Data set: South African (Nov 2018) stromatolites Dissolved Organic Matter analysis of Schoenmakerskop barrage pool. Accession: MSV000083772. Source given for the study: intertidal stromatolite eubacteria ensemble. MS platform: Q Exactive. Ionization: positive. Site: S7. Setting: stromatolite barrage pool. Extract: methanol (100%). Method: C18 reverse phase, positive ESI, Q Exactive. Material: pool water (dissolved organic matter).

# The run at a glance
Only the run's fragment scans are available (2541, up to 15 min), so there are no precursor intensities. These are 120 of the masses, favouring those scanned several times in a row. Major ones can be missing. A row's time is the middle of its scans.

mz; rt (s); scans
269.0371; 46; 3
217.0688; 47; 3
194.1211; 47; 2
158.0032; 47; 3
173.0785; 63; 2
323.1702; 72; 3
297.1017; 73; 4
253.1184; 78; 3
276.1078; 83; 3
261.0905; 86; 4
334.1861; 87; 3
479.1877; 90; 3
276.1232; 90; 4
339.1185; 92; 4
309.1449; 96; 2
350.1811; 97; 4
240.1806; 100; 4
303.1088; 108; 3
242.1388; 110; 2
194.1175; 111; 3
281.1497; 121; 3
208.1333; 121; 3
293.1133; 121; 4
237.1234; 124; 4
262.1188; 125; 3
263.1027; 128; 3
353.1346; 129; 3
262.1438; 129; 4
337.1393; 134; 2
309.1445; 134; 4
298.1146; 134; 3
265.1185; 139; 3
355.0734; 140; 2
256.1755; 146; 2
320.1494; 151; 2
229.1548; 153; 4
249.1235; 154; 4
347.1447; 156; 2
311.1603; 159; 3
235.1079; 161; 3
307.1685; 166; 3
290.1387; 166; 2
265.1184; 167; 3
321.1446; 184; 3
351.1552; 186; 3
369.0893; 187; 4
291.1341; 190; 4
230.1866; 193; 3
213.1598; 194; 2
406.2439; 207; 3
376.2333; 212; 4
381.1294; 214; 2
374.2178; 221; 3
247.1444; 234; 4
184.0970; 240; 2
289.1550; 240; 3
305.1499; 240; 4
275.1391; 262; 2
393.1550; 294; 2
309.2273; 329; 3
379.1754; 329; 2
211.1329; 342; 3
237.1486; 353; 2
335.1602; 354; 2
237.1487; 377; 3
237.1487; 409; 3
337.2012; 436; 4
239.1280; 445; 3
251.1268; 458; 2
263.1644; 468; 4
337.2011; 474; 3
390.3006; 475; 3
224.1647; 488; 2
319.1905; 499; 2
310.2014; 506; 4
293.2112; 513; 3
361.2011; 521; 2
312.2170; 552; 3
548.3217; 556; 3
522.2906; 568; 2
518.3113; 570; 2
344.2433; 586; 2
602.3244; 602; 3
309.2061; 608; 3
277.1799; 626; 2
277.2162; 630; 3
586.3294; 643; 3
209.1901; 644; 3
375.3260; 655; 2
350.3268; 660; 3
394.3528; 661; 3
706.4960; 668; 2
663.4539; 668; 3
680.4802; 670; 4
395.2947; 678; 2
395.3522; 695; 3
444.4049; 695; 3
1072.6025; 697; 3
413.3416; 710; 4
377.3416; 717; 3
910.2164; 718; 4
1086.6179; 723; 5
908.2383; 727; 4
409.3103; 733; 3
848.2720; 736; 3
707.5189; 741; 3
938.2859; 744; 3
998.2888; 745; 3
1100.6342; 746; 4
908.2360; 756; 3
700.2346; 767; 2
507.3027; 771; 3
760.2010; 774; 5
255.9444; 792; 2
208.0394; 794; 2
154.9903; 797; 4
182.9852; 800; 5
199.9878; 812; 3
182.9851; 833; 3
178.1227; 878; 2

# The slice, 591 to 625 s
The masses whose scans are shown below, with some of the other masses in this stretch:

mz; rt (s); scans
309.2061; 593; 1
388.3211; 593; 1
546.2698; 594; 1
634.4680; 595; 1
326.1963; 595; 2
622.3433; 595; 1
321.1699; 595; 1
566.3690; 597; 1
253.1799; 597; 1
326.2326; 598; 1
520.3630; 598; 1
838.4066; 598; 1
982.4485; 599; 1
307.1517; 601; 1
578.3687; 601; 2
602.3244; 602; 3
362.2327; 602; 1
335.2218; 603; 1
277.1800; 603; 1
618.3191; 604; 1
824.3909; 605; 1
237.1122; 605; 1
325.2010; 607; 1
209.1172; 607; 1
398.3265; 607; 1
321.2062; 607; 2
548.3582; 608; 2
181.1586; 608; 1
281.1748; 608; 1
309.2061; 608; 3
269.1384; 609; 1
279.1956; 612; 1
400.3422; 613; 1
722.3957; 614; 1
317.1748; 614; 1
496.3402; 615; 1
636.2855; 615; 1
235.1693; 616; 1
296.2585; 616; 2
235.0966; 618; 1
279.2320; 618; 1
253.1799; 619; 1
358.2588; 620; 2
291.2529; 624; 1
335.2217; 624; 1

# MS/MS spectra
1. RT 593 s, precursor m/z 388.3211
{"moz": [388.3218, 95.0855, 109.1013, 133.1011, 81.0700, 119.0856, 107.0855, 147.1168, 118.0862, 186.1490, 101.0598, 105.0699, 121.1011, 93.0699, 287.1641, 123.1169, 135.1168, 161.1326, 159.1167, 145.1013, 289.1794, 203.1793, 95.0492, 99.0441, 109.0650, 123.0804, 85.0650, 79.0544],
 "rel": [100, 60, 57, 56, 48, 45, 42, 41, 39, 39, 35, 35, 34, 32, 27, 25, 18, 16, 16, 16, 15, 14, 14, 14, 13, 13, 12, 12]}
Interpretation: The ion is C25H42NO2+. Confidence 1.00.
Peaks: 388.3218 C25H42NO2+ (precursor); 203.1793 C15H23+; 186.1490 C10H20NO2+; 161.1326 C12H17+; 159.1167 C12H15+; 147.1168 C11H15+; 135.1168 C10H15+; 123.1169 C9H15+; 119.0856 C9H11+; 118.0862 C5H12NO2+; 109.1013 C8H13+; 109.0650 C7H9O+; 107.0855 C8H11+; 105.0699 C8H9+; 101.0598 C5H9O2+; 99.0441 C5H7O2+; 95.0855 C7H11+; 95.0492 C6H7O+; 93.0699 C7H9+; 85.0650 C5H9O+; 81.0700 C6H9+; 79.0544 C6H7+

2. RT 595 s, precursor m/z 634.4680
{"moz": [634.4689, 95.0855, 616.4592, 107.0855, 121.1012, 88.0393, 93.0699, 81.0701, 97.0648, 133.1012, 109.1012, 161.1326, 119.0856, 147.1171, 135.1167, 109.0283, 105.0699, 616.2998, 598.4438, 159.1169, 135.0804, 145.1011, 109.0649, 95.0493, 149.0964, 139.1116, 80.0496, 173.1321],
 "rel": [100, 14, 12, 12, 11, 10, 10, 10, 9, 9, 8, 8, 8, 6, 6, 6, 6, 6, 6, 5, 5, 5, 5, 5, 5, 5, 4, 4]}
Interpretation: The ion is C37H64NO7+. Confidence 0.98.
Peaks: 634.4689 C37H64NO7+ (precursor); 173.1321 C13H17+; 161.1326 C12H17+; 159.1169 C12H15+; 149.0964 C10H13O+; 147.1171 C11H15+; 139.1116 C9H15O+; 135.1167 C10H15+; 119.0856 C9H11+; 109.1012 C8H13+; 109.0649 C7H9O+; 109.0283 C6H5O2+; 107.0855 C8H11+; 105.0699 C8H9+; 97.0648 C6H9O+; 95.0855 C7H11+; 95.0493 C6H7O+; 93.0699 C7H9+; 88.0393 C3H6NO2+; 81.0701 C6H9+; 80.0496 C5H6N+

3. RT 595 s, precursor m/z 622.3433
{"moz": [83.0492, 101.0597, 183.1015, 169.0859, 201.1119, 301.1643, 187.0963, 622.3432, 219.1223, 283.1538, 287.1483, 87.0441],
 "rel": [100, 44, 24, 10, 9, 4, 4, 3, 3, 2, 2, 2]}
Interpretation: Ion C29H52NO13+, likely [M+NH4]+ of C29H48O13; structure open. Confidence 0.98. Likely class: Carboxylic acids and derivatives.
Peaks: 622.3432 C29H52NO13+ (precursor); 301.1643 C15H25O6+; 201.1119 C10H17O4+; 183.1015 C10H15O3+; 169.0859 C9H13O3+; 101.0597 C5H9O2+; 83.0492 C5H7O+

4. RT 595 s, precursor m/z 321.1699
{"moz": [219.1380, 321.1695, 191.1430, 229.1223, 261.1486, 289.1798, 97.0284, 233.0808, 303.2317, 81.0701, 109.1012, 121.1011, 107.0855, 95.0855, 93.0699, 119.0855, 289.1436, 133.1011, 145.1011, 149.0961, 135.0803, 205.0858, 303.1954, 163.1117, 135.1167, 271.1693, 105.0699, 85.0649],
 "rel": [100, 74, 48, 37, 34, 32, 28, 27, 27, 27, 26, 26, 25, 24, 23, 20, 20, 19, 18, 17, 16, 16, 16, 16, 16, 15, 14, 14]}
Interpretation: Best ion formula, uncertain: C18H25O5+. Confidence 0.84.
Peaks: 321.1695 C18H25O5+ (precursor); 289.1436 C17H21O4+ (CH4O lost); 261.1486 C16H21O3+ (C2H4O2 lost); 233.0808 C13H13O4+ (C5H12O lost); 229.1223 C15H17O2+ (C3H8O3 lost); 219.1380 C14H19O2+; 205.0858 C12H13O3+; 191.1430 C13H19O+; 163.1117 C11H15O+; 149.0961 C10H13O+; 135.1167 C10H15+; 119.0855 C9H11+; 109.1012 C8H13+; 107.0855 C8H11+; 105.0699 C8H9+; 97.0284 C5H5O2+; 95.0855 C7H11+; 93.0699 C7H9+; 85.0649 C5H9O+; 81.0701 C6H9+

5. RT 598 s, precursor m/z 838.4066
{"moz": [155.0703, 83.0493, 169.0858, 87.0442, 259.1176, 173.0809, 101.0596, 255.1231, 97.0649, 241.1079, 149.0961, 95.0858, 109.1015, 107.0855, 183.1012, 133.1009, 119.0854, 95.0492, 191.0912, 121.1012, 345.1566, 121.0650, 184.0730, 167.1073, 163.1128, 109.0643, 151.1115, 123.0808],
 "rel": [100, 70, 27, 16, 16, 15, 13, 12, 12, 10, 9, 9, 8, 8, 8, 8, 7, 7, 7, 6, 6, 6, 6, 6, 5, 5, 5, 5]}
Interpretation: Ion C38H64NO19+, likely [M+NH4]+ of C38H60O19; structure open. Confidence 0.82.
Peaks: 259.1176 C12H19O6+; 255.1231 C13H19O5+; 241.1079 C12H17O5+; 191.0912 C8H15O5+; 183.1012 C10H15O3+; 173.0809 C8H13O4+; 169.0858 C9H13O3+; 167.1073 C10H15O2+; 155.0703 C8H11O3+; 151.1115 C10H15O+; 149.0961 C10H13O+; 121.0650 C8H9O+; 119.0854 C9H11+; 109.1015 C8H13+; 109.0643 C7H9O+; 107.0855 C8H11+; 101.0596 C5H9O2+; 97.0649 C6H9O+; 95.0858 C7H11+; 95.0492 C6H7O+; 87.0442 C4H7O2+; 83.0493 C5H7O+

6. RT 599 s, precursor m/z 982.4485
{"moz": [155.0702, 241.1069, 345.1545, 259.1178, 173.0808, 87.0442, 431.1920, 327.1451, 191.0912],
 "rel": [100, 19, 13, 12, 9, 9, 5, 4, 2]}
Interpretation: Ion C44H72NO23+, likely [M+NH4]+ of C44H68O23; structure open. Confidence 0.87.
Peaks: 431.1920 C20H31O10+; 345.1545 C16H25O8+; 259.1178 C12H19O6+; 241.1069 C12H17O5+; 173.0808 C8H13O4+; 155.0702 C8H11O3+; 87.0442 C4H7O2+
Ranked candidates for C44H68O23 [M+NH4]+: CC(O)CC(=O)OC(C)CC(=O)OC(C)CC(=O)OC(C)CC(=O)OC(C)CC(=O)OC(C)CC(=O)OC(C)CC(=O)OC(C)CC(=O)OC(C)CC(=O)OC(C)CC(=O)OC(C)CC(=O)O (in silico): 20%; none of these: 80%

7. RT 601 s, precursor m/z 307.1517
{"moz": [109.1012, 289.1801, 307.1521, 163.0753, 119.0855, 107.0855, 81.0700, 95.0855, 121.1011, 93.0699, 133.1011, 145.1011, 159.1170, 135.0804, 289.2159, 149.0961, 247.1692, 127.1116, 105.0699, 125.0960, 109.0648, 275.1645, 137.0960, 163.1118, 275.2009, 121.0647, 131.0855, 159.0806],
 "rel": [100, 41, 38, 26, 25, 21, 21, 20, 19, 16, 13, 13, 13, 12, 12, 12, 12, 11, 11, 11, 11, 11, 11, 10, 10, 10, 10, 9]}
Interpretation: Ion C15H24NaO5+, likely [M+Na]+ of C15H24O5; structure open. Confidence 0.94.
Peaks: 307.1521 C15H24NaO5+ (precursor); 163.1118 C11H15O+; 163.0753 C10H11O2+; 159.1170 C12H15+; 159.0806 C11H11O+; 149.0961 C10H13O+; 137.0960 C9H13O+; 131.0855 C10H11+; 127.1116 C8H15O+; 125.0960 C8H13O+; 121.0647 C8H9O+; 119.0855 C9H11+; 109.1012 C8H13+; 109.0648 C7H9O+; 107.0855 C8H11+; 105.0699 C8H9+; 95.0855 C7H11+; 93.0699 C7H9+; 81.0700 C6H9+
Ranked candidates for C15H24O5 [M+Na]+: CC1CCC2C(C)C(O)OC3OCC4(C)CC1C32OO4: 10%; CC1CCC2C(C)CCC3C(C)C(=O)OC(O1)C23OO: 7%; none of these: 83%

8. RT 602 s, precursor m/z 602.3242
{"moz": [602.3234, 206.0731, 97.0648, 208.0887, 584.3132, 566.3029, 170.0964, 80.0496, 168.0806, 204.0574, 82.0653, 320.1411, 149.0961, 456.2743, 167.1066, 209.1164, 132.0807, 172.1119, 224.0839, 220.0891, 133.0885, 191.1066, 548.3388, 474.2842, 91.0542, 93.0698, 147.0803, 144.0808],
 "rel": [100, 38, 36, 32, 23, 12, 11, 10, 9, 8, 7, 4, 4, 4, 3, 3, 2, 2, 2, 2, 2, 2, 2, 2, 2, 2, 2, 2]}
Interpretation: Mass differences fit H2O to 584.3132, 2 H2O to 566.3029. Formula candidates: C33H49NO7P+ 0.86. Under C33H49NO7P+: fragments: 584.3132 C33H47NO6P+, 566.3029 C33H45NO5P+, 320.1411 C17H23NO3P+, 209.1164 C12H17O3+, 191.1066 C12H15O2+, 172.1119 C12H14N+, 170.0964 C12H12N+, 168.0806 C12H10N+, 167.1066 C10H15O2+, 149.0961 C10H13O+, 147.0803 C10H11O+, 144.0808 C10H10N+, 132.0807 C9H10N+, 97.0648 C6H9O+, 93.0698 C7H9+, 91.0542 C7H7+, 82.0653 C5H8N+, 80.0496 C5H6N+. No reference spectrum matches.

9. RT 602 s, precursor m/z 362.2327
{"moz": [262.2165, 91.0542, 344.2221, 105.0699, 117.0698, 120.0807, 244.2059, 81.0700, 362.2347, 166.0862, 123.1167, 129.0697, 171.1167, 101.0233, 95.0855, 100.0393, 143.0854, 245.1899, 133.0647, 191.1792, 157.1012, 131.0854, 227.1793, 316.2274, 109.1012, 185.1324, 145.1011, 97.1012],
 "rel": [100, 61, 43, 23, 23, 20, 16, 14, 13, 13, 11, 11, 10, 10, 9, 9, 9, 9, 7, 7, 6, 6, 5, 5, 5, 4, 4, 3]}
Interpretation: Ion C21H32NO4+, likely [M+H]+ of C21H31NO4; structure open. Confidence 0.97. Likely class: Fatty Acyls.
Peaks: 362.2347 C21H32NO4+ (precursor); 344.2221 C21H30NO3+ (H2O lost); 316.2274 C20H30NO2+ (CH2O2 lost); 262.2165 C17H28NO+; 245.1899 C17H25O+; 244.2059 C17H26N+; 227.1793 C17H23+; 191.1792 C14H23+; 185.1324 C14H17+; 171.1167 C13H15+; 166.0862 C9H12NO2+; 157.1012 C12H13+; 143.0854 C11H11+; 133.0647 C9H9O+; 131.0854 C10H11+; 129.0697 C10H9+; 123.1167 C9H15+; 120.0807 C8H10N+; 117.0698 C9H9+; 109.1012 C8H13+; 105.0699 C8H9+; 101.0233 C4H5O3+; 100.0393 C4H6NO2+; 95.0855 C7H11+; 91.0542 C7H7+; 81.0700 C6H9+

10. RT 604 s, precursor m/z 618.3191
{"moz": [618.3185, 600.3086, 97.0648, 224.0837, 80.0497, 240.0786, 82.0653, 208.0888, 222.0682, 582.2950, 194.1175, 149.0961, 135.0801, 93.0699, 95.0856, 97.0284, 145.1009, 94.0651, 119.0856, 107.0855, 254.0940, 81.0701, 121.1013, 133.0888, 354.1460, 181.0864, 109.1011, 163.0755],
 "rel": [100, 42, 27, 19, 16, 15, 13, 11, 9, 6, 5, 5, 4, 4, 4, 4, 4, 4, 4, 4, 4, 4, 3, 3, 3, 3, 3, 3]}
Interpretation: Mass differences fit H2O to 600.3086. Formula candidates: C33H49NO8P+ 0.85. If right, neutral C33H48NO8P, [M+H]+. Under C33H49NO8P+: assigned ions: 600.3086 C33H47NO7P+, 354.1460 C17H25NO5P+, 254.0940 C12H17NO3P+, 240.0786 C11H15NO3P+, 194.1175 C11H16NO2+, 181.0864 C10H13O3+, 163.0755 C10H11O2+, 149.0961 C10H13O+, 119.0856 C9H11+, 109.1011 C8H13+, 107.0855 C8H11+, 97.0648 C6H9O+, 97.0284 C5H5O2+, 95.0856 C7H11+, 94.0651 C6H8N+, 93.0699 C7H9+, 82.0653 C5H8N+, 81.0701 C6H9+, 80.0497 C5H6N+. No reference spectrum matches.

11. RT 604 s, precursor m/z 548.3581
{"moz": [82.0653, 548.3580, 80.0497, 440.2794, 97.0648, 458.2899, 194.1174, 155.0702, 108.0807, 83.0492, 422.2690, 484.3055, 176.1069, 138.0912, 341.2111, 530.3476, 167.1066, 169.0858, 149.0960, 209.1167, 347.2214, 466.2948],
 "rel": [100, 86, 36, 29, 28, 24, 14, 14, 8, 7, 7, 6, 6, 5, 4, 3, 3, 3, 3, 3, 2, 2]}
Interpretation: Best ion formula, uncertain: C31H50NO7+. Confidence 0.75.
Peaks: 548.3580 C31H50NO7+ (precursor); 484.3055 C29H42NO5+; 458.2899 C27H40NO5+ (C4H10O2 lost); 194.1174 C11H16NO2+; 176.1069 C11H14NO+; 155.0702 C8H11O3+; 138.0912 C8H12NO+; 108.0807 C7H10N+; 97.0648 C6H9O+; 83.0492 C5H7O+; 82.0653 C5H8N+; 80.0497 C5H6N+

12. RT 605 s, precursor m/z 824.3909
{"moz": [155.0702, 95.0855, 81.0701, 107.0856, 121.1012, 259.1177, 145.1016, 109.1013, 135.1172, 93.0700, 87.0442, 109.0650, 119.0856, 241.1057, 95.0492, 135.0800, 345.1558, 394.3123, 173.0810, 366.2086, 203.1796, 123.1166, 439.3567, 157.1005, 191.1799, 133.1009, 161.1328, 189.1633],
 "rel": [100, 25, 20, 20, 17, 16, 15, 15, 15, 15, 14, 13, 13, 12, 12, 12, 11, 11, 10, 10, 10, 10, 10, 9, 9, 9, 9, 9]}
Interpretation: Low-mass fragments fit 173.0810 C8H13O4+, 161.1328 C12H17+, 155.0702 C8H11O3+, 135.1172 C10H15+, 123.1166 C9H15+, 119.0856 C9H11+, 109.1013 C8H13+, 109.0650 C7H9O+, 107.0856 C8H11+, 95.0855 C7H11+, 95.0492 C6H7O+, 93.0700 C7H9+, 87.0442 C4H7O2+, 81.0701 C6H9+. No confident formula. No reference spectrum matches.

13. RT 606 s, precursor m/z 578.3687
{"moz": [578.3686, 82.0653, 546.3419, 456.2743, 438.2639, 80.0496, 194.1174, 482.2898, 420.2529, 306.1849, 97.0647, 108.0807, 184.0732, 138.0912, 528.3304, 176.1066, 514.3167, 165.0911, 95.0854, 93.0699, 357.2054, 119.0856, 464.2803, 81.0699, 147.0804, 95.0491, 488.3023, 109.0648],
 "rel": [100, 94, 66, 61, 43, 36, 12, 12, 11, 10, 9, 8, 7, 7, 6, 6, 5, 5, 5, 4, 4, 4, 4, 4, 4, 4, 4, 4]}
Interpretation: Best ion formula, uncertain: C32H52NO8+. A better scan would help confirm this. Confidence 0.79.
Peaks: 578.3686 C32H52NO8+ (precursor); 546.3419 C31H48NO7+ (CH4O lost); 528.3304 C31H46NO6+; 514.3167 C30H44NO6+; 482.2898 C29H40NO5+; 464.2803 C29H38NO4+; 357.2054 C22H29O4+; 306.1849 C21H24NO+; 194.1174 C11H16NO2+; 176.1066 C11H14NO+; 165.0911 C10H13O2+; 147.0804 C10H11O+; 138.0912 C8H12NO+; 119.0856 C9H11+; 108.0807 C7H10N+; 97.0647 C6H9O+; 95.0854 C7H11+; 95.0491 C6H7O+; 93.0699 C7H9+; 82.0653 C5H8N+; 81.0699 C6H9+; 80.0496 C5H6N+

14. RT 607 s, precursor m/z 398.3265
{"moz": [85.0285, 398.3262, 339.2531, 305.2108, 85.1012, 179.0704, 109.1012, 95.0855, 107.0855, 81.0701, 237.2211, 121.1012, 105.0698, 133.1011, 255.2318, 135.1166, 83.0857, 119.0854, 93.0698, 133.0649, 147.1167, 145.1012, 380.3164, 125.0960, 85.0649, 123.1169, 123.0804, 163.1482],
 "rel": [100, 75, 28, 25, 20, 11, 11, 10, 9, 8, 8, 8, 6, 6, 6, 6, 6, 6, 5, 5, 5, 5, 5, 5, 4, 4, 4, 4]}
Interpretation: [M+H]+ of CAR 16:1, C23H43NO4 (rule-based lipid annotation). Double-bond position and branching are not determined.
Peaks: 398.3262 C23H44NO4+ (precursor); 380.3164 C23H42NO3+ (H2O lost); 339.2531 C20H35O4+ (C3H9N lost); 255.2318 C16H31O2+; 237.2211 C16H29O+; 179.0704 C10H11O3+; 163.1482 C12H19+; 147.1167 C11H15+; 135.1166 C10H15+; 133.0649 C9H9O+; 125.0960 C8H13O+; 123.1169 C9H15+; 119.0854 C9H11+; 109.1012 C8H13+; 107.0855 C8H11+; 105.0698 C8H9+; 95.0855 C7H11+; 93.0698 C7H9+; 85.1012 C6H13+; 85.0649 C5H9O+; 85.0285 C4H5O2+; 83.0857 C6H11+; 81.0701 C6H9+

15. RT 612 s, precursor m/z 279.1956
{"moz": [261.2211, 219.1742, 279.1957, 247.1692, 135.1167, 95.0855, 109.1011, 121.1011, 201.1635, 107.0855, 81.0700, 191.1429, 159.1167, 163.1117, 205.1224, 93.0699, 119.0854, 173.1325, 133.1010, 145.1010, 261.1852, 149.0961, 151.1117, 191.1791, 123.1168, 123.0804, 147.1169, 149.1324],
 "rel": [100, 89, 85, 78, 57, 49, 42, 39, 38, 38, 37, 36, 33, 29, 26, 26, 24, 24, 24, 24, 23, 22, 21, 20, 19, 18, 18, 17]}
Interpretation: The ion is C17H27O3+. Confidence 1.00.
Peaks: 279.1957 C17H27O3+ (precursor); 261.1852 C17H25O2+ (H2O lost); 247.1692 C16H23O2+ (CH4O lost); 219.1742 C15H23O+ (C2H4O2 lost); 205.1224 C13H17O2+ (C4H10O lost); 201.1635 C15H21+ (C2H6O3 lost); 191.1791 C14H23+ (C3H4O3 lost); 191.1429 C13H19O+ (C4H8O2 lost); 173.1325 C13H17+; 163.1117 C11H15O+; 159.1167 C12H15+; 151.1117 C10H15O+; 149.1324 C11H17+; 149.0961 C10H13O+; 147.1169 C11H15+; 135.1167 C10H15+; 123.1168 C9H15+; 119.0854 C9H11+; 109.1011 C8H13+; 107.0855 C8H11+; 95.0855 C7H11+; 93.0699 C7H9+; 81.0700 C6H9+

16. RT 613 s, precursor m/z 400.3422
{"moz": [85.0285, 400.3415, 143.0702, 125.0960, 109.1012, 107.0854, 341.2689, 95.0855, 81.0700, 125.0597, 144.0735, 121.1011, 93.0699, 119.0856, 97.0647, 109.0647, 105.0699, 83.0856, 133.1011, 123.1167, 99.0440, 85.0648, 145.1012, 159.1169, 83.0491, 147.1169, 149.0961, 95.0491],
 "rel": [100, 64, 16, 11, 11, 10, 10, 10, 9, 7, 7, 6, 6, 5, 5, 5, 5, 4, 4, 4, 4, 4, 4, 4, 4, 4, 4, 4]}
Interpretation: The ion is C23H46NO4+. Confidence 0.99.
Peaks: 400.3415 C23H46NO4+ (precursor); 341.2689 C20H37O4+ (C3H9N lost); 143.0702 C7H11O3+; 125.0960 C8H13O+; 125.0597 C7H9O2+; 123.1167 C9H15+; 119.0856 C9H11+; 109.1012 C8H13+; 109.0647 C7H9O+; 107.0854 C8H11+; 105.0699 C8H9+; 99.0440 C5H7O2+; 97.0647 C6H9O+; 95.0855 C7H11+; 93.0699 C7H9+; 85.0648 C5H9O+; 85.0285 C4H5O2+; 83.0856 C6H11+; 81.0700 C6H9+

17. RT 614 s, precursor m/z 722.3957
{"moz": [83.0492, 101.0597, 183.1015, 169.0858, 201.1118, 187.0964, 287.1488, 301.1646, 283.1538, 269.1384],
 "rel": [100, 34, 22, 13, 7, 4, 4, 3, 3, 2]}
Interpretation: Ion C34H60NO15+, likely [M+NH4]+ of C34H56O15; structure open. Confidence 0.94. Likely class: Carboxylic acids and derivatives.
Peaks: 201.1118 C10H17O4+; 187.0964 C9H15O4+; 183.1015 C10H15O3+; 169.0858 C9H13O3+; 101.0597 C5H9O2+; 83.0492 C5H7O+

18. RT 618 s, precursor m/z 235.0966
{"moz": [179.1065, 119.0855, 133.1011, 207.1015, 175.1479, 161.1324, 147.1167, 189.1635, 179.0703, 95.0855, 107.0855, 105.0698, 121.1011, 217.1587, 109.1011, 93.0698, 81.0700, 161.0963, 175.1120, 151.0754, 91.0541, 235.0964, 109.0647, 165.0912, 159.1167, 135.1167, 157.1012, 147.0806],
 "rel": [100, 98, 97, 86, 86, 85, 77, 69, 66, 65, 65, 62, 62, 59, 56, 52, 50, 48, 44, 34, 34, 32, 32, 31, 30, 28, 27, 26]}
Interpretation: The ion is C13H15O4+. Confidence 1.00.
Peaks: 235.0964 C13H15O4+ (precursor); 207.1015 C12H15O3+ (CO lost); 179.1065 C11H15O2+ (C2O2 lost); 179.0703 C10H11O3+ (C3H4O lost); 165.0912 C10H13O2+ (C3H2O2 lost); 161.0963 C11H13O+ (C2H2O3 lost); 157.1012 C12H13+ (CH2O4 lost); 151.0754 C9H11O2+ (C4H4O2 lost); 147.1167 C11H15+ (C2O4 lost); 147.0806 C10H11O+ (C3H4O3 lost); 135.1167 C10H15+ (C3O4 lost); 119.0855 C9H11+; 109.0647 C7H9O+; 107.0855 C8H11+; 105.0698 C8H9+; 95.0855 C7H11+; 93.0698 C7H9+; 91.0541 C7H7+; 81.0700 C6H9+

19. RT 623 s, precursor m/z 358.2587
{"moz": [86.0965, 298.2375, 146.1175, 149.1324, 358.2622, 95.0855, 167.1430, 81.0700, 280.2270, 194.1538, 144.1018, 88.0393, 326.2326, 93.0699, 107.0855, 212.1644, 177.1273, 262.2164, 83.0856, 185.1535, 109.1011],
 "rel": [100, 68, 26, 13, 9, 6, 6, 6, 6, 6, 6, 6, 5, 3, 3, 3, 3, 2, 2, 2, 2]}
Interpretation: The ion is C19H36NO5+. Confidence 0.95. Likely class: Carboxylic acids and derivatives.
Peaks: 358.2622 C19H36NO5+ (precursor); 326.2326 C18H32NO4+ (CH4O lost); 298.2375 C17H32NO3+ (C2H4O2 lost); 280.2270 C17H30NO2+ (C2H6O3 lost); 194.1538 C12H20NO+; 167.1430 C11H19O+; 149.1324 C11H17+; 146.1175 C7H16NO2+; 144.1018 C7H14NO2+; 95.0855 C7H11+; 88.0393 C3H6NO2+; 86.0965 C5H12N+; 81.0700 C6H9+

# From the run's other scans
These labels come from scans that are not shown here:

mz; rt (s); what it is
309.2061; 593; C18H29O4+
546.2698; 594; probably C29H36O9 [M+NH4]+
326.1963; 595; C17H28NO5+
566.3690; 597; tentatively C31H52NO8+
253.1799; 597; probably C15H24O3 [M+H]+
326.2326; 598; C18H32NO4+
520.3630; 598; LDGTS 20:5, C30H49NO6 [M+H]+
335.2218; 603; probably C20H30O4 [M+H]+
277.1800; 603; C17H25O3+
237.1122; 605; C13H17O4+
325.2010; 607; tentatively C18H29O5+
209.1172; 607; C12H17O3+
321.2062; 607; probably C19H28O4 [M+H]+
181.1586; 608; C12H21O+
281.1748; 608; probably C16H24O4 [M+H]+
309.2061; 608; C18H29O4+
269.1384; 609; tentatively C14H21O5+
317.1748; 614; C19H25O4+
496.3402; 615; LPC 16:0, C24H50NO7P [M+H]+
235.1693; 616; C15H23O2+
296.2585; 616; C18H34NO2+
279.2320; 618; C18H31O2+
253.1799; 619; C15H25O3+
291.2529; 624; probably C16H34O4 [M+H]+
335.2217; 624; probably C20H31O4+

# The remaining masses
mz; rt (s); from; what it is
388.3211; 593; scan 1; C25H42NO2+
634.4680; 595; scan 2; C37H64NO7+
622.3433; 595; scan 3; probably C29H48O13 [M+NH4]+
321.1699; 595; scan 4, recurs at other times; tentatively C18H25O5+ (perhaps background, or a peak's tail)
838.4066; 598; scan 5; probably C38H60O19 [M+NH4]+
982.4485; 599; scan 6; probably C44H68O23 [M+NH4]+
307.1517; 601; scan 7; probably C15H24O5 [M+Na]+
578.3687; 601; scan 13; tentatively C32H52NO8+
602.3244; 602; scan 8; unknown
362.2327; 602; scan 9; probably C21H31NO4 [M+H]+
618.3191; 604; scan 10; unknown
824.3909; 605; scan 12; unknown
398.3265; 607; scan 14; CAR 16:1, C23H43NO4 [M+H]+
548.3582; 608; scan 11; tentatively C31H50NO7+
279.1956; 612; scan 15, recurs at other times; C17H27O3+ (perhaps background, or a peak's tail)
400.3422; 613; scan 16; C23H46NO4+
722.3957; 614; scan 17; probably C34H56O15 [M+NH4]+
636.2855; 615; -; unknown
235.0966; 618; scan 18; C13H15O4+
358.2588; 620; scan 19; C19H36NO5+